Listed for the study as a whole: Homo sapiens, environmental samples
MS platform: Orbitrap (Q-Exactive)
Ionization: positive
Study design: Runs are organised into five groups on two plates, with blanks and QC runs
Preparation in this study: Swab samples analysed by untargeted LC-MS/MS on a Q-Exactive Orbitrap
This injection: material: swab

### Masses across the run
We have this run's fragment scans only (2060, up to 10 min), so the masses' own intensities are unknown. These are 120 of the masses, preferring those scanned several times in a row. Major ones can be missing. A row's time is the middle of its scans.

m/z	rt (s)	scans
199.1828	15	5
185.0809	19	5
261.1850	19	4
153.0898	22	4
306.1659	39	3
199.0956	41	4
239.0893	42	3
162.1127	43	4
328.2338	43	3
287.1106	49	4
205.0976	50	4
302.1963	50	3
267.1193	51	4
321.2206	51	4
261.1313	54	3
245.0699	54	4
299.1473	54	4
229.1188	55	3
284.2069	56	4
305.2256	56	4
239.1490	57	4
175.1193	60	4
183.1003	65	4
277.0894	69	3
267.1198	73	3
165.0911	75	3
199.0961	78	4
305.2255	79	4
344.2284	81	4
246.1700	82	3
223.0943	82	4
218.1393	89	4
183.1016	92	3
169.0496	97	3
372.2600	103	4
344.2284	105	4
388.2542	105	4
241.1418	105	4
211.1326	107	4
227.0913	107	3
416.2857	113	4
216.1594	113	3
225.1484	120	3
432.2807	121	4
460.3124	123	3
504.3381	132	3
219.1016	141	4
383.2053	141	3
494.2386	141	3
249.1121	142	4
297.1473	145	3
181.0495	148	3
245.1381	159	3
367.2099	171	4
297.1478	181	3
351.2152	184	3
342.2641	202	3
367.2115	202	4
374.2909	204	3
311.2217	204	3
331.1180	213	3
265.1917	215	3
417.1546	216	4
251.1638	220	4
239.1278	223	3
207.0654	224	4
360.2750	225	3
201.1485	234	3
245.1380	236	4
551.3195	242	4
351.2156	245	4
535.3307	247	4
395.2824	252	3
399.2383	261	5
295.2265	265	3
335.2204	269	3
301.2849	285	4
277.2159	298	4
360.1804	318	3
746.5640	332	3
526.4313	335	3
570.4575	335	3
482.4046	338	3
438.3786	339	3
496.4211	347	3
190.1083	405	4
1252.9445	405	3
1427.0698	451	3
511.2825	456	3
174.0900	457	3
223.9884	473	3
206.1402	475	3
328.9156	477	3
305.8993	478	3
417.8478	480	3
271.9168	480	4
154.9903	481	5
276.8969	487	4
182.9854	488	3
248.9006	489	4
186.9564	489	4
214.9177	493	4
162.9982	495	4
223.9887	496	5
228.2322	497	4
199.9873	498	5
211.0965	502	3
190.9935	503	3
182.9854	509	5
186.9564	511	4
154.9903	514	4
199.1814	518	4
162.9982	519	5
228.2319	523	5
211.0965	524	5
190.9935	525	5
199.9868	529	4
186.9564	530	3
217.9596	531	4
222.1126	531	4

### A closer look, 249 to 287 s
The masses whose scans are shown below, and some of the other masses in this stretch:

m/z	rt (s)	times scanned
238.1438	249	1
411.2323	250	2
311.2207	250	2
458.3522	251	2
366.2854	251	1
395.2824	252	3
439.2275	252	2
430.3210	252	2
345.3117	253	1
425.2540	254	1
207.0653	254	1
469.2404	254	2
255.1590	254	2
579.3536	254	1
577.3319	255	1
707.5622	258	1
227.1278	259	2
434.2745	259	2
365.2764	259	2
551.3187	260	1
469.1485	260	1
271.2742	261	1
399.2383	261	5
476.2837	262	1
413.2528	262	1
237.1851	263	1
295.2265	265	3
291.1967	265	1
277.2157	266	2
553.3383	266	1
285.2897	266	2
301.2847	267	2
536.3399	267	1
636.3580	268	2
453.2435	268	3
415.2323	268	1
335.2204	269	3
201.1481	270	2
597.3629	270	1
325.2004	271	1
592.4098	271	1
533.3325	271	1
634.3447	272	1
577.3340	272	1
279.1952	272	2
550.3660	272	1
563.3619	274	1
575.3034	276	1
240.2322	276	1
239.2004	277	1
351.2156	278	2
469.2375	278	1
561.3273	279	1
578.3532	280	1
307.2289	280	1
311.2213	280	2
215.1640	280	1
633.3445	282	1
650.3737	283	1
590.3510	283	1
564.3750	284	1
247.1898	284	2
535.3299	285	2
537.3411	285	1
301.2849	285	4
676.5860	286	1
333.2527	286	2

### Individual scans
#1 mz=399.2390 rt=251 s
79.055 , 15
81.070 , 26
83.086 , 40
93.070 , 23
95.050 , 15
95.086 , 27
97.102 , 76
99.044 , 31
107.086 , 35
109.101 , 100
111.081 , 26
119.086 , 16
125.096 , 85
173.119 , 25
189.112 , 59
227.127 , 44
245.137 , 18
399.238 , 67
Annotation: Ion C21H35O7+, likely [M+H]+ of C21H34O7; structure open.
Peak assignments: 399.238 = C21H35O7+ precursor | 227.127 = C12H19O4+ (loss of C9H16O3) | 189.112 = C9H17O4+ | 119.086 = C9H11+ | 111.081 = C7H11O+ | 109.101 = C8H13+ | 107.086 = C8H11+ | 99.044 = C5H7O2+ | 97.102 = C7H13+ | 95.086 = C7H11+ | 95.050 = C6H7O+ | 93.070 = C7H9+ | 83.086 = C6H11+ | 81.070 = C6H9+ | 79.055 = C6H7+

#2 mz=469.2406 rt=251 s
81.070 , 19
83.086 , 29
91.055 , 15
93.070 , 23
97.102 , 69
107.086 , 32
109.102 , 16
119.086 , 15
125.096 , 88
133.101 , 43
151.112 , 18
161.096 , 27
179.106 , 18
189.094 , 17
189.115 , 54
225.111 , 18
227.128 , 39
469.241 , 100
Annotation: Ion C22H38NaO9+, likely [M+Na]+ of C22H38O9; structure open. This scan alone may not settle the call.
Peak assignments: 469.241 = C22H38NaO9+ precursor | 227.128 = C12H19O4+ | 179.106 = C11H15O2+ | 161.096 = C11H13O+ | 151.112 = C10H15O+ | 133.101 = C10H13+ | 119.086 = C9H11+ | 109.102 = C8H13+ | 107.086 = C8H11+ | 97.102 = C7H13+ | 93.070 = C7H9+ | 91.055 = C7H7+ | 83.086 = C6H11+ | 81.070 = C6H9+

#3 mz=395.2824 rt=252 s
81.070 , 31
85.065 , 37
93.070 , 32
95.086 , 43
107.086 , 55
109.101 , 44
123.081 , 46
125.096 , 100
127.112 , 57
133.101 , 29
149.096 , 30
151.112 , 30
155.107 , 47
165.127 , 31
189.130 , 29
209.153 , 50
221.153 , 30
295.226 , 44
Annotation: By mass alone: 155.107 C9H15O2+, 151.112 C10H15O+, 149.096 C10H13O+, 133.101 C10H13+, 127.112 C8H15O+, 109.101 C8H13+, 107.086 C8H11+, 95.086 C7H11+, 93.070 C7H9+, 85.065 C5H9O+, 81.070 C6H9+. Tentative formulas, best first: C20H43O5S+ 0.24.

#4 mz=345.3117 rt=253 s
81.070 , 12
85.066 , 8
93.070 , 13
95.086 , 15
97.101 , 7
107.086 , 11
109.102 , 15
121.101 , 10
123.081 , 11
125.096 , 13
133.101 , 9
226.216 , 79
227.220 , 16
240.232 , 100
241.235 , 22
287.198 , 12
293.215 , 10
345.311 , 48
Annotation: By mass alone: 133.101 C10H13+, 109.102 C8H13+, 107.086 C8H11+, 97.101 C7H13+, 95.086 C7H11+, 93.070 C7H9+, 81.070 C6H9+. Tentative formulas, best first: C19H41N2O3+ 0.13.

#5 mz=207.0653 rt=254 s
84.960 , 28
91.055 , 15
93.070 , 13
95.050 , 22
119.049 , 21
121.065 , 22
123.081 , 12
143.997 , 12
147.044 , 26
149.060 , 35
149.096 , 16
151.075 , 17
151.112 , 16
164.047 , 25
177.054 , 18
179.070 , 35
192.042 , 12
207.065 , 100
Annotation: Ion formula probably C11H11O4+.
Peak assignments: 207.065 = C11H11O4+ precursor | 192.042 = C10H8O4+• | 179.070 = C10H11O3+ (loss of CO) | 177.054 = C10H9O3+ (loss of CH2O) | 164.047 = C9H8O3+• | 151.075 = C9H11O2+ (loss of C2O2) | 149.060 = C9H9O2+ (loss of C2H2O2) | 147.044 = C9H7O2+ (loss of C2H4O2) | 121.065 = C8H9O+ (loss of C3H2O3) | 119.049 = C8H7O+ (loss of C3H4O3) | 95.050 = C6H7O+ (loss of C5H4O3) | 93.070 = C7H9+ (loss of C4H2O4) | 91.055 = C7H7+ (loss of C4H4O4)

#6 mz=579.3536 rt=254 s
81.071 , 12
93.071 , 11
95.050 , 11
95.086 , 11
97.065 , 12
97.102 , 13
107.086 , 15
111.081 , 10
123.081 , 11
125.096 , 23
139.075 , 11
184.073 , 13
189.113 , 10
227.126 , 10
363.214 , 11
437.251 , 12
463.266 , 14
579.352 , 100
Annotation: By mass alone: 111.081 C7H11O+, 107.086 C8H11+, 97.102 C7H13+, 97.065 C6H9O+, 95.086 C7H11+, 95.050 C6H7O+, 93.071 C7H9+, 81.071 C6H9+.

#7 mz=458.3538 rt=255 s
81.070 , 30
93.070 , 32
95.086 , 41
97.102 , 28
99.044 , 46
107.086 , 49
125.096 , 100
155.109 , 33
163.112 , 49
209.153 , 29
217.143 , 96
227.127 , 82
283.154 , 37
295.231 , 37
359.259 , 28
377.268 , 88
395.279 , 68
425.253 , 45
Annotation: By mass alone: 163.112 C11H15O+, 107.086 C8H11+, 99.044 C5H7O2+, 97.102 C7H13+, 95.086 C7H11+, 93.070 C7H9+, 81.070 C6H9+.

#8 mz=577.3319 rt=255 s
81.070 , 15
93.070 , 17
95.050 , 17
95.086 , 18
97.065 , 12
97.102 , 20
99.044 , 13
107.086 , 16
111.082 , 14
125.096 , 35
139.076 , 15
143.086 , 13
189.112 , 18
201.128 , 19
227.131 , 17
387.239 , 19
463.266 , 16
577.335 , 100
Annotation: Ion formula probably C30H50NaO9+. The call may need more than this one scan.
Peak assignments: 577.335 = C30H50NaO9+ precursor | 463.266 = C24H40NaO7+ (loss of C6H10O2) | 387.239 = C20H35O7+ (loss of C10H15NaO2) | 201.128 = C14H17O+ | 189.112 = C9H17O4+ | 143.086 = C11H11+ | 139.076 = C8H11O2+ | 107.086 = C8H11+ | 99.044 = C5H7O2+ | 97.102 = C7H13+ | 97.065 = C6H9O+ | 95.086 = C7H11+ | 95.050 = C6H7O+ | 93.070 = C7H9+ | 81.070 = C6H9+

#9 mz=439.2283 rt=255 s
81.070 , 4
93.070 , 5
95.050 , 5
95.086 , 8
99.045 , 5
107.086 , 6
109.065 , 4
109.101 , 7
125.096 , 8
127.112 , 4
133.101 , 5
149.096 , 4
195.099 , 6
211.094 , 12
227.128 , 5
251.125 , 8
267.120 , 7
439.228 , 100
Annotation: Ion C21H36NaO8+, likely [M+Na]+ of C21H36O8; structure open. This scan alone may not settle the call.
Peak assignments: 439.228 = C21H36NaO8+ precursor | 267.120 = C12H20NaO5+ (loss of C9H16O3) | 251.125 = C12H20NaO4+ (loss of C9H16O4) | 227.128 = C12H19O4+ | 211.094 = C9H16NaO4+ | 195.099 = C9H16NaO3+ | 149.096 = C10H13O+ | 133.101 = C10H13+ | 127.112 = C8H15O+ | 109.101 = C8H13+ | 109.065 = C7H9O+ | 107.086 = C8H11+ | 99.045 = C5H7O2+ | 95.086 = C7H11+ | 95.050 = C6H7O+ | 93.070 = C7H9+ | 81.070 = C6H9+

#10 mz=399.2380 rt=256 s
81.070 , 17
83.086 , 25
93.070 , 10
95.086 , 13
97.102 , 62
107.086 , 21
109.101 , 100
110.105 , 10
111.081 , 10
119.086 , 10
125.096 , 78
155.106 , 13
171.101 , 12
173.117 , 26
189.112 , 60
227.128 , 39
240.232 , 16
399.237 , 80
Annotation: Ion C21H35O7+, likely [M+H]+ of C21H34O7; structure open.
Peak assignments: 399.237 = C21H35O7+ precursor | 227.128 = C12H19O4+ (loss of C9H16O3) | 189.112 = C9H17O4+ | 173.117 = C9H17O3+ | 171.101 = C9H15O3+ | 155.106 = C9H15O2+ | 119.086 = C9H11+ | 111.081 = C7H11O+ | 109.101 = C8H13+ | 107.086 = C8H11+ | 97.102 = C7H13+ | 95.086 = C7H11+ | 93.070 = C7H9+ | 83.086 = C6H11+ | 81.070 = C6H9+

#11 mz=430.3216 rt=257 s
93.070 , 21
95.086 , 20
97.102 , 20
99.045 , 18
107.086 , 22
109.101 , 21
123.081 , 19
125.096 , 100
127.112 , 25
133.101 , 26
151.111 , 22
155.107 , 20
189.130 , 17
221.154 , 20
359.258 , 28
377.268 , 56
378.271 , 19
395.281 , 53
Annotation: By mass alone: 155.107 C9H15O2+, 133.101 C10H13+, 127.112 C8H15O+, 109.101 C8H13+, 107.086 C8H11+, 99.045 C5H7O2+, 97.102 C7H13+, 95.086 C7H11+, 93.070 C7H9+.

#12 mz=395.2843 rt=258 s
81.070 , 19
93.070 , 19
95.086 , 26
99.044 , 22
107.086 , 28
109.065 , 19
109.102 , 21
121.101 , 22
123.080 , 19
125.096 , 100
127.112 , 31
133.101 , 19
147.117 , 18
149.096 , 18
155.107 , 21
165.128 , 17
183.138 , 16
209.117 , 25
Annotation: By mass alone: 165.128 C11H17O+, 155.107 C9H15O2+, 149.096 C10H13O+, 147.117 C11H15+, 133.101 C10H13+, 127.112 C8H15O+, 109.102 C8H13+, 109.065 C7H9O+, 107.086 C8H11+, 99.044 C5H7O2+, 95.086 C7H11+, 93.070 C7H9+, 81.070 C6H9+.

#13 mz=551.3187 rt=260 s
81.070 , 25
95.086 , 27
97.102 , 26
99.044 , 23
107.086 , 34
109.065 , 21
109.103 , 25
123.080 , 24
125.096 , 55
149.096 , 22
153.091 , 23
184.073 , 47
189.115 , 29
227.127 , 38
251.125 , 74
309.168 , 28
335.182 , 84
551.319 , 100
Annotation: By mass alone: 149.096 C10H13O+, 109.065 C7H9O+, 107.086 C8H11+, 99.044 C5H7O2+, 97.102 C7H13+, 95.086 C7H11+, 81.070 C6H9+.

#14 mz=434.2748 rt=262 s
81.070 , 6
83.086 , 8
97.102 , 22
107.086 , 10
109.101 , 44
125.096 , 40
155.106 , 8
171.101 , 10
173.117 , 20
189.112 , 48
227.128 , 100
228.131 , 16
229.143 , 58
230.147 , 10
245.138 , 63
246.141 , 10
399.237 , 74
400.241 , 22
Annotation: Ion C21H40NO8+, likely [M+NH4]+ of C21H36O8; structure open.
Peak assignments: 399.237 = C21H35O7+ (loss of H2O + NH3) | 245.138 = C12H21O5+ (loss of C9H19NO3) | 229.143 = C12H21O4+ | 227.128 = C12H19O4+ | 189.112 = C9H17O4+ | 173.117 = C9H17O3+ | 171.101 = C9H15O3+ | 155.106 = C9H15O2+ | 109.101 = C8H13+ | 107.086 = C8H11+ | 97.102 = C7H13+ | 83.086 = C6H11+ | 81.070 = C6H9+

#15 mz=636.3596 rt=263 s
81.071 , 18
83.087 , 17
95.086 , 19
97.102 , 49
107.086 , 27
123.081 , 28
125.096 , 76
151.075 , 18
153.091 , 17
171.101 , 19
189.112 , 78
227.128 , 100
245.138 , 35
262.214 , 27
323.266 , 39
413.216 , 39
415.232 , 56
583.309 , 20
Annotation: Ion formula probably C30H54NO13+.
Peak assignments: 415.232 = C21H35O8+ | 413.216 = C21H33O8+ | 245.138 = C12H21O5+ | 227.128 = C12H19O4+ | 189.112 = C9H17O4+ | 171.101 = C9H15O3+ | 153.091 = C9H13O2+ | 151.075 = C9H11O2+ | 107.086 = C8H11+ | 97.102 = C7H13+ | 95.086 = C7H11+ | 81.071 = C6H9+

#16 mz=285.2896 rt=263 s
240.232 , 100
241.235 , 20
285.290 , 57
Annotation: Likely N-[3-(Dimethylamino)propyl]dodecanamide, CCCCCCCCCCCC(=O)NCCCN(C)C or a close isomer (C17H36N2O, [M+H]+). Likely class: Fatty Acyls.
Peak assignments: 285.290 = C17H37N2O+ precursor | 240.232 = C15H30NO+ (loss of C2H7N)

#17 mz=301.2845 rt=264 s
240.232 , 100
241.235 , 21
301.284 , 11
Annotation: Likely lauramidopropyl dimethylamine oxide, CCCCCCCCCCCC(=O)NCCC[N+](C)(C)[O-] or a close isomer (C17H36N2O2, [M+H]+). Likely class: Fatty Acyls.
Peak assignments: 301.284 = C17H37N2O2+ precursor | 240.232 = C15H30NO+ (loss of C2H7NO)

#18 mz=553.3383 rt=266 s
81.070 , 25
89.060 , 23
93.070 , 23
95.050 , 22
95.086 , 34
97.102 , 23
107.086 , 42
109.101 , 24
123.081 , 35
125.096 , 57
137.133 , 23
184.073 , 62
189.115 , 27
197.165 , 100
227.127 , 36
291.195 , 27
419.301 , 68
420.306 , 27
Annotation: By mass alone: 137.133 C10H17+, 109.101 C8H13+, 107.086 C8H11+, 97.102 C7H13+, 95.086 C7H11+, 95.050 C6H7O+, 93.070 C7H9+, 89.060 C4H9O2+, 81.070 C6H9+. Tentative formulas, best first: C31H45N4O5+ 0.10.

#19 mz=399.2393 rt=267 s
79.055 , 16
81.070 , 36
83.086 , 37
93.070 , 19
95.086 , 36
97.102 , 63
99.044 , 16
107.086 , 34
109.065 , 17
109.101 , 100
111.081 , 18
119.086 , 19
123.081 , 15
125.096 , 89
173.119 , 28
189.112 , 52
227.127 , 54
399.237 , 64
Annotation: Elutes with scan 14, and together they fit one molecule, C21H36O8, as [M+NH4]+ there and [M+H-H2O]+ here. So this ion is probably C21H35O7+.
Peak assignments: 399.237 = C21H35O7+ precursor | 227.127 = C12H19O4+ (loss of C9H16O3) | 189.112 = C9H17O4+ | 119.086 = C9H11+ | 111.081 = C7H11O+ | 109.101 = C8H13+ | 109.065 = C7H9O+ | 107.086 = C8H11+ | 99.044 = C5H7O2+ | 97.102 = C7H13+ | 95.086 = C7H11+ | 93.070 = C7H9+ | 83.086 = C6H11+ | 81.070 = C6H9+ | 79.055 = C6H7+

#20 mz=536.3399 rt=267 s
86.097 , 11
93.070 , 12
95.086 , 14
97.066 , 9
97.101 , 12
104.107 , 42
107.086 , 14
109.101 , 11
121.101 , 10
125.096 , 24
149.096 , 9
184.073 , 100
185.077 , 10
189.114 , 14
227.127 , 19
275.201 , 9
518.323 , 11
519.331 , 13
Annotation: By mass alone: 109.101 C8H13+, 107.086 C8H11+, 104.107 C5H14NO+, 97.101 C7H13+, 97.066 C6H9O+, 95.086 C7H11+, 93.070 C7H9+, 86.097 C5H12N+. Tentative formulas, best first: C30H50NO5S+ 0.41.

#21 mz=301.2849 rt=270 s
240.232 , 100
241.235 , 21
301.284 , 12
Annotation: Likely lauramidopropyl dimethylamine oxide, CCCCCCCCCCCC(=O)NCCC[N+](C)(C)[O-] or a close isomer (C17H36N2O2, [M+H]+). Likely class: Fatty Acyls.
Peak assignments: 301.284 = C17H37N2O2+ precursor | 240.232 = C15H30NO+ (loss of C2H7NO)

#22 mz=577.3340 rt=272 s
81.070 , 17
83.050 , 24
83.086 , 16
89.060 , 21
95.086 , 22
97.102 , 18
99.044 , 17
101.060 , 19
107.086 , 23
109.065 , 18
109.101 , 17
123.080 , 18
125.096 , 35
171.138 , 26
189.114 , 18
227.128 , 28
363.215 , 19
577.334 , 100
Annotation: By mass alone: 109.101 C8H13+, 109.065 C7H9O+, 107.086 C8H11+, 101.060 C5H9O2+, 99.044 C5H7O2+, 97.102 C7H13+, 95.086 C7H11+, 89.060 C4H9O2+, 83.086 C6H11+, 83.050 C5H7O+, 81.070 C6H9+. Tentative formulas, best first: C30H50NaO9+ 0.14.

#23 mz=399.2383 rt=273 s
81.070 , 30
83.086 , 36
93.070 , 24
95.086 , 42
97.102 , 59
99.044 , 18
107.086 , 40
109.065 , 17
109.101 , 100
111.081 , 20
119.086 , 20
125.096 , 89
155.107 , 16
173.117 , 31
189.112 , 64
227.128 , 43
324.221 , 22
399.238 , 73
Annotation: Elutes with scan 14, and the two masses fit one molecule, C21H36O8, as [M+NH4]+ there and [M+H-H2O]+ here. That would make the ion C21H35O7+.
Peak assignments: 399.238 = C21H35O7+ precursor | 227.128 = C12H19O4+ (loss of C9H16O3) | 189.112 = C9H17O4+ | 173.117 = C9H17O3+ | 155.107 = C9H15O2+ | 119.086 = C9H11+ | 111.081 = C7H11O+ | 109.101 = C8H13+ | 109.065 = C7H9O+ | 107.086 = C8H11+ | 99.044 = C5H7O2+ | 97.102 = C7H13+ | 95.086 = C7H11+ | 93.070 = C7H9+ | 83.086 = C6H11+ | 81.070 = C6H9+

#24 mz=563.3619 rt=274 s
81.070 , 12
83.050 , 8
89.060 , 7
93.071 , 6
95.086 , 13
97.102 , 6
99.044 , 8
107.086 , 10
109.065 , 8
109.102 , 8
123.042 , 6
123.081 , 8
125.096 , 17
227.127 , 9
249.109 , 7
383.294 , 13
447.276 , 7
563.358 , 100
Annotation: By mass alone: 109.102 C8H13+, 109.065 C7H9O+, 107.086 C8H11+, 99.044 C5H7O2+, 95.086 C7H11+, 89.060 C4H9O2+, 83.050 C5H7O+, 81.070 C6H9+.

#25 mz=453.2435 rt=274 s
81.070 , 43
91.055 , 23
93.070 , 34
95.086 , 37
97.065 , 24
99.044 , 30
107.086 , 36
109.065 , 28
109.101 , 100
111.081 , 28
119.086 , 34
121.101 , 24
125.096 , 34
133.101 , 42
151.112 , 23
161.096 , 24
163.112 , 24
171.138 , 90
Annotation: Ion formula probably C22H38NaO8+. This ion alone may not settle the call.
Peak assignments: 171.138 = C10H19O2+ | 163.112 = C11H15O+ | 161.096 = C11H13O+ | 151.112 = C10H15O+ | 133.101 = C10H13+ | 119.086 = C9H11+ | 111.081 = C7H11O+ | 109.101 = C8H13+ | 109.065 = C7H9O+ | 107.086 = C8H11+ | 99.044 = C5H7O2+ | 97.065 = C6H9O+ | 95.086 = C7H11+ | 93.070 = C7H9+ | 91.055 = C7H7+ | 81.070 = C6H9+

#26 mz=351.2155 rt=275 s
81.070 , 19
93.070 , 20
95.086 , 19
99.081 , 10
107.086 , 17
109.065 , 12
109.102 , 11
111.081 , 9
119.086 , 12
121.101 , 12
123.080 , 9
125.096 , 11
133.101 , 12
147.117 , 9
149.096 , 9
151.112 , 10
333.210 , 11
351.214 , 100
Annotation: Ion formula probably C18H32NaO5+.
Peak assignments: 351.214 = C18H32NaO5+ precursor | 151.112 = C10H15O+ | 149.096 = C10H13O+ | 147.117 = C11H15+ | 133.101 = C10H13+ | 119.086 = C9H11+ | 111.081 = C7H11O+ | 109.102 = C8H13+ | 109.065 = C7H9O+ | 107.086 = C8H11+ | 99.081 = C6H11O+ | 95.086 = C7H11+ | 93.070 = C7H9+ | 81.070 = C6H9+

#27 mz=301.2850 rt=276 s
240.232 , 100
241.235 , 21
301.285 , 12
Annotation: Likely lauramidopropyl dimethylamine oxide, CCCCCCCCCCCC(=O)NCCC[N+](C)(C)[O-] or a close isomer (C17H36N2O2, [M+H]+). Likely class: Fatty Acyls.
Peak assignments: 301.285 = C17H37N2O2+ precursor | 240.232 = C15H30NO+ (loss of C2H7NO)

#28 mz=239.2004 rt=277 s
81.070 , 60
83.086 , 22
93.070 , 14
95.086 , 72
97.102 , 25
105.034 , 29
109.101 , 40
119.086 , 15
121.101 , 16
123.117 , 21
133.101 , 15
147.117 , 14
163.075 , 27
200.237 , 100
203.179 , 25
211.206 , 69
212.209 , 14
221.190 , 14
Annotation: Ion formula C15H27O2+; adduct and structure open.
Peak assignments: 221.190 = C15H25O+ (loss of H2O) | 211.206 = C14H27O+ (loss of CO) | 203.179 = C15H23+ (loss of 2 H2O) | 123.117 = C9H15+ (loss of C6H12O2) | 119.086 = C9H11+ | 109.101 = C8H13+ (loss of C7H14O2) | 97.102 = C7H13+ (loss of C8H14O2) | 95.086 = C7H11+ (loss of C8H16O2) | 93.070 = C7H9+ (loss of C8H18O2) | 83.086 = C6H11+ (loss of C9H16O2) | 81.070 = C6H9+ (loss of C9H18O2)

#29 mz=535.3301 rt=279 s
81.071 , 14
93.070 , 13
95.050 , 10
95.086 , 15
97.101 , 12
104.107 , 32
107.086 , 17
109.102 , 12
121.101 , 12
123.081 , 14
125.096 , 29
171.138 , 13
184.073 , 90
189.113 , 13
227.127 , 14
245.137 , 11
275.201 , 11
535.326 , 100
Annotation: By mass alone: 171.138 C10H19O2+, 109.102 C8H13+, 107.086 C8H11+, 104.107 C5H14NO+, 97.101 C7H13+, 95.086 C7H11+, 95.050 C6H7O+, 93.070 C7H9+, 81.071 C6H9+.

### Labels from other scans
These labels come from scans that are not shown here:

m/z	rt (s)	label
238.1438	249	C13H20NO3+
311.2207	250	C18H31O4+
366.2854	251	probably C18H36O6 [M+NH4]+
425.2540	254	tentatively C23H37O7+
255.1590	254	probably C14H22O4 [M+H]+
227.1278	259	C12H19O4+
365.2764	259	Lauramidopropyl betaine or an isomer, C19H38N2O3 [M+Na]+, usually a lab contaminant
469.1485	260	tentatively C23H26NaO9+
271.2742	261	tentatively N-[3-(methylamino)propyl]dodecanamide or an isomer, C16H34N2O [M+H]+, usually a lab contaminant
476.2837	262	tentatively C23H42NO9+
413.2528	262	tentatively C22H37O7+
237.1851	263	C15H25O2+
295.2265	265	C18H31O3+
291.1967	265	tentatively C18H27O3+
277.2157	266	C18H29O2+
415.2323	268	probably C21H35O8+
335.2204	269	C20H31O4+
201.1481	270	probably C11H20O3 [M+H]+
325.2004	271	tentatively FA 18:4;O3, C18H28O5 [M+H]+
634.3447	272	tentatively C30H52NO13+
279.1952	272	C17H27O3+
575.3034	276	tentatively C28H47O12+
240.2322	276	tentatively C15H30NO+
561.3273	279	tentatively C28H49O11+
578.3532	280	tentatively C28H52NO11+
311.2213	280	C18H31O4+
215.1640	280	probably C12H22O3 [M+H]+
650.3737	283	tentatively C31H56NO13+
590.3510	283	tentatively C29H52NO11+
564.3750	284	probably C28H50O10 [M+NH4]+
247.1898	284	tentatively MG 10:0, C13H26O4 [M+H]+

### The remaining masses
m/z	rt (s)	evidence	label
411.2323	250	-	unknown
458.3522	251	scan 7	unknown
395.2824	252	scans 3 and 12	unknown
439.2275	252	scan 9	probably C21H36O8 [M+Na]+
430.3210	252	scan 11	unknown
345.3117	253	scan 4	unknown
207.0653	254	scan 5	tentatively C11H11O4+
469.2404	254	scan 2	probably C22H38O9 [M+Na]+
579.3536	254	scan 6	unknown
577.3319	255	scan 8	tentatively C30H50NaO9+
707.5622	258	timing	probably [2M+Na]+ of the molecule that gives 365.2764 (Lauramidopropyl betaine or an isomer), usually a lab contaminant
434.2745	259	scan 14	probably C21H36O8 [M+NH4]+
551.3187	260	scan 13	unknown
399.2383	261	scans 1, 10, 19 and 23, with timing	probably [M+H-H2O]+ of the molecule that gives 434.2745 (C21H36O8)
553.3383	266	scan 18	unknown
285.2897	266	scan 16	likely N-[3-(Dimethylamino)propyl]dodecanamide or an isomer, C17H36N2O [M+H]+, usually a lab contaminant
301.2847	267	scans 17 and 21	likely lauramidopropyl dimethylamine oxide or an isomer, C17H36N2O2 [M+H]+, usually a lab contaminant
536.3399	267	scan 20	unknown
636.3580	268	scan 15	tentatively C30H54NO13+
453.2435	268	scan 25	tentatively C22H38NaO8+
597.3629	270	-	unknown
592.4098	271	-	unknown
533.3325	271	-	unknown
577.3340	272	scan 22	unknown
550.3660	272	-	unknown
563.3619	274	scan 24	unknown
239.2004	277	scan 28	C15H27O2+
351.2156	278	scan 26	tentatively C18H32NaO5+
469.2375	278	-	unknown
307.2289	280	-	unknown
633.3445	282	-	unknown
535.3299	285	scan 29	unknown
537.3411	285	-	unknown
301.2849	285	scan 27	likely lauramidopropyl dimethylamine oxide or an isomer, C17H36N2O2 [M+H]+, usually a lab contaminant
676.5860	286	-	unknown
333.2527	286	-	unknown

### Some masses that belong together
- At 259 s, 2 masses probably come from one molecule, C21H36O8: 434.2745 [M+NH4]+ and 399.2383 [M+H-H2O]+.
- At 259 s, 2 masses probably come from one molecule, Lauramidopropyl betaine or an isomer (C19H38N2O3), usually a lab contaminant: 365.2764 [M+Na]+ and 707.5622 [2M+Na]+.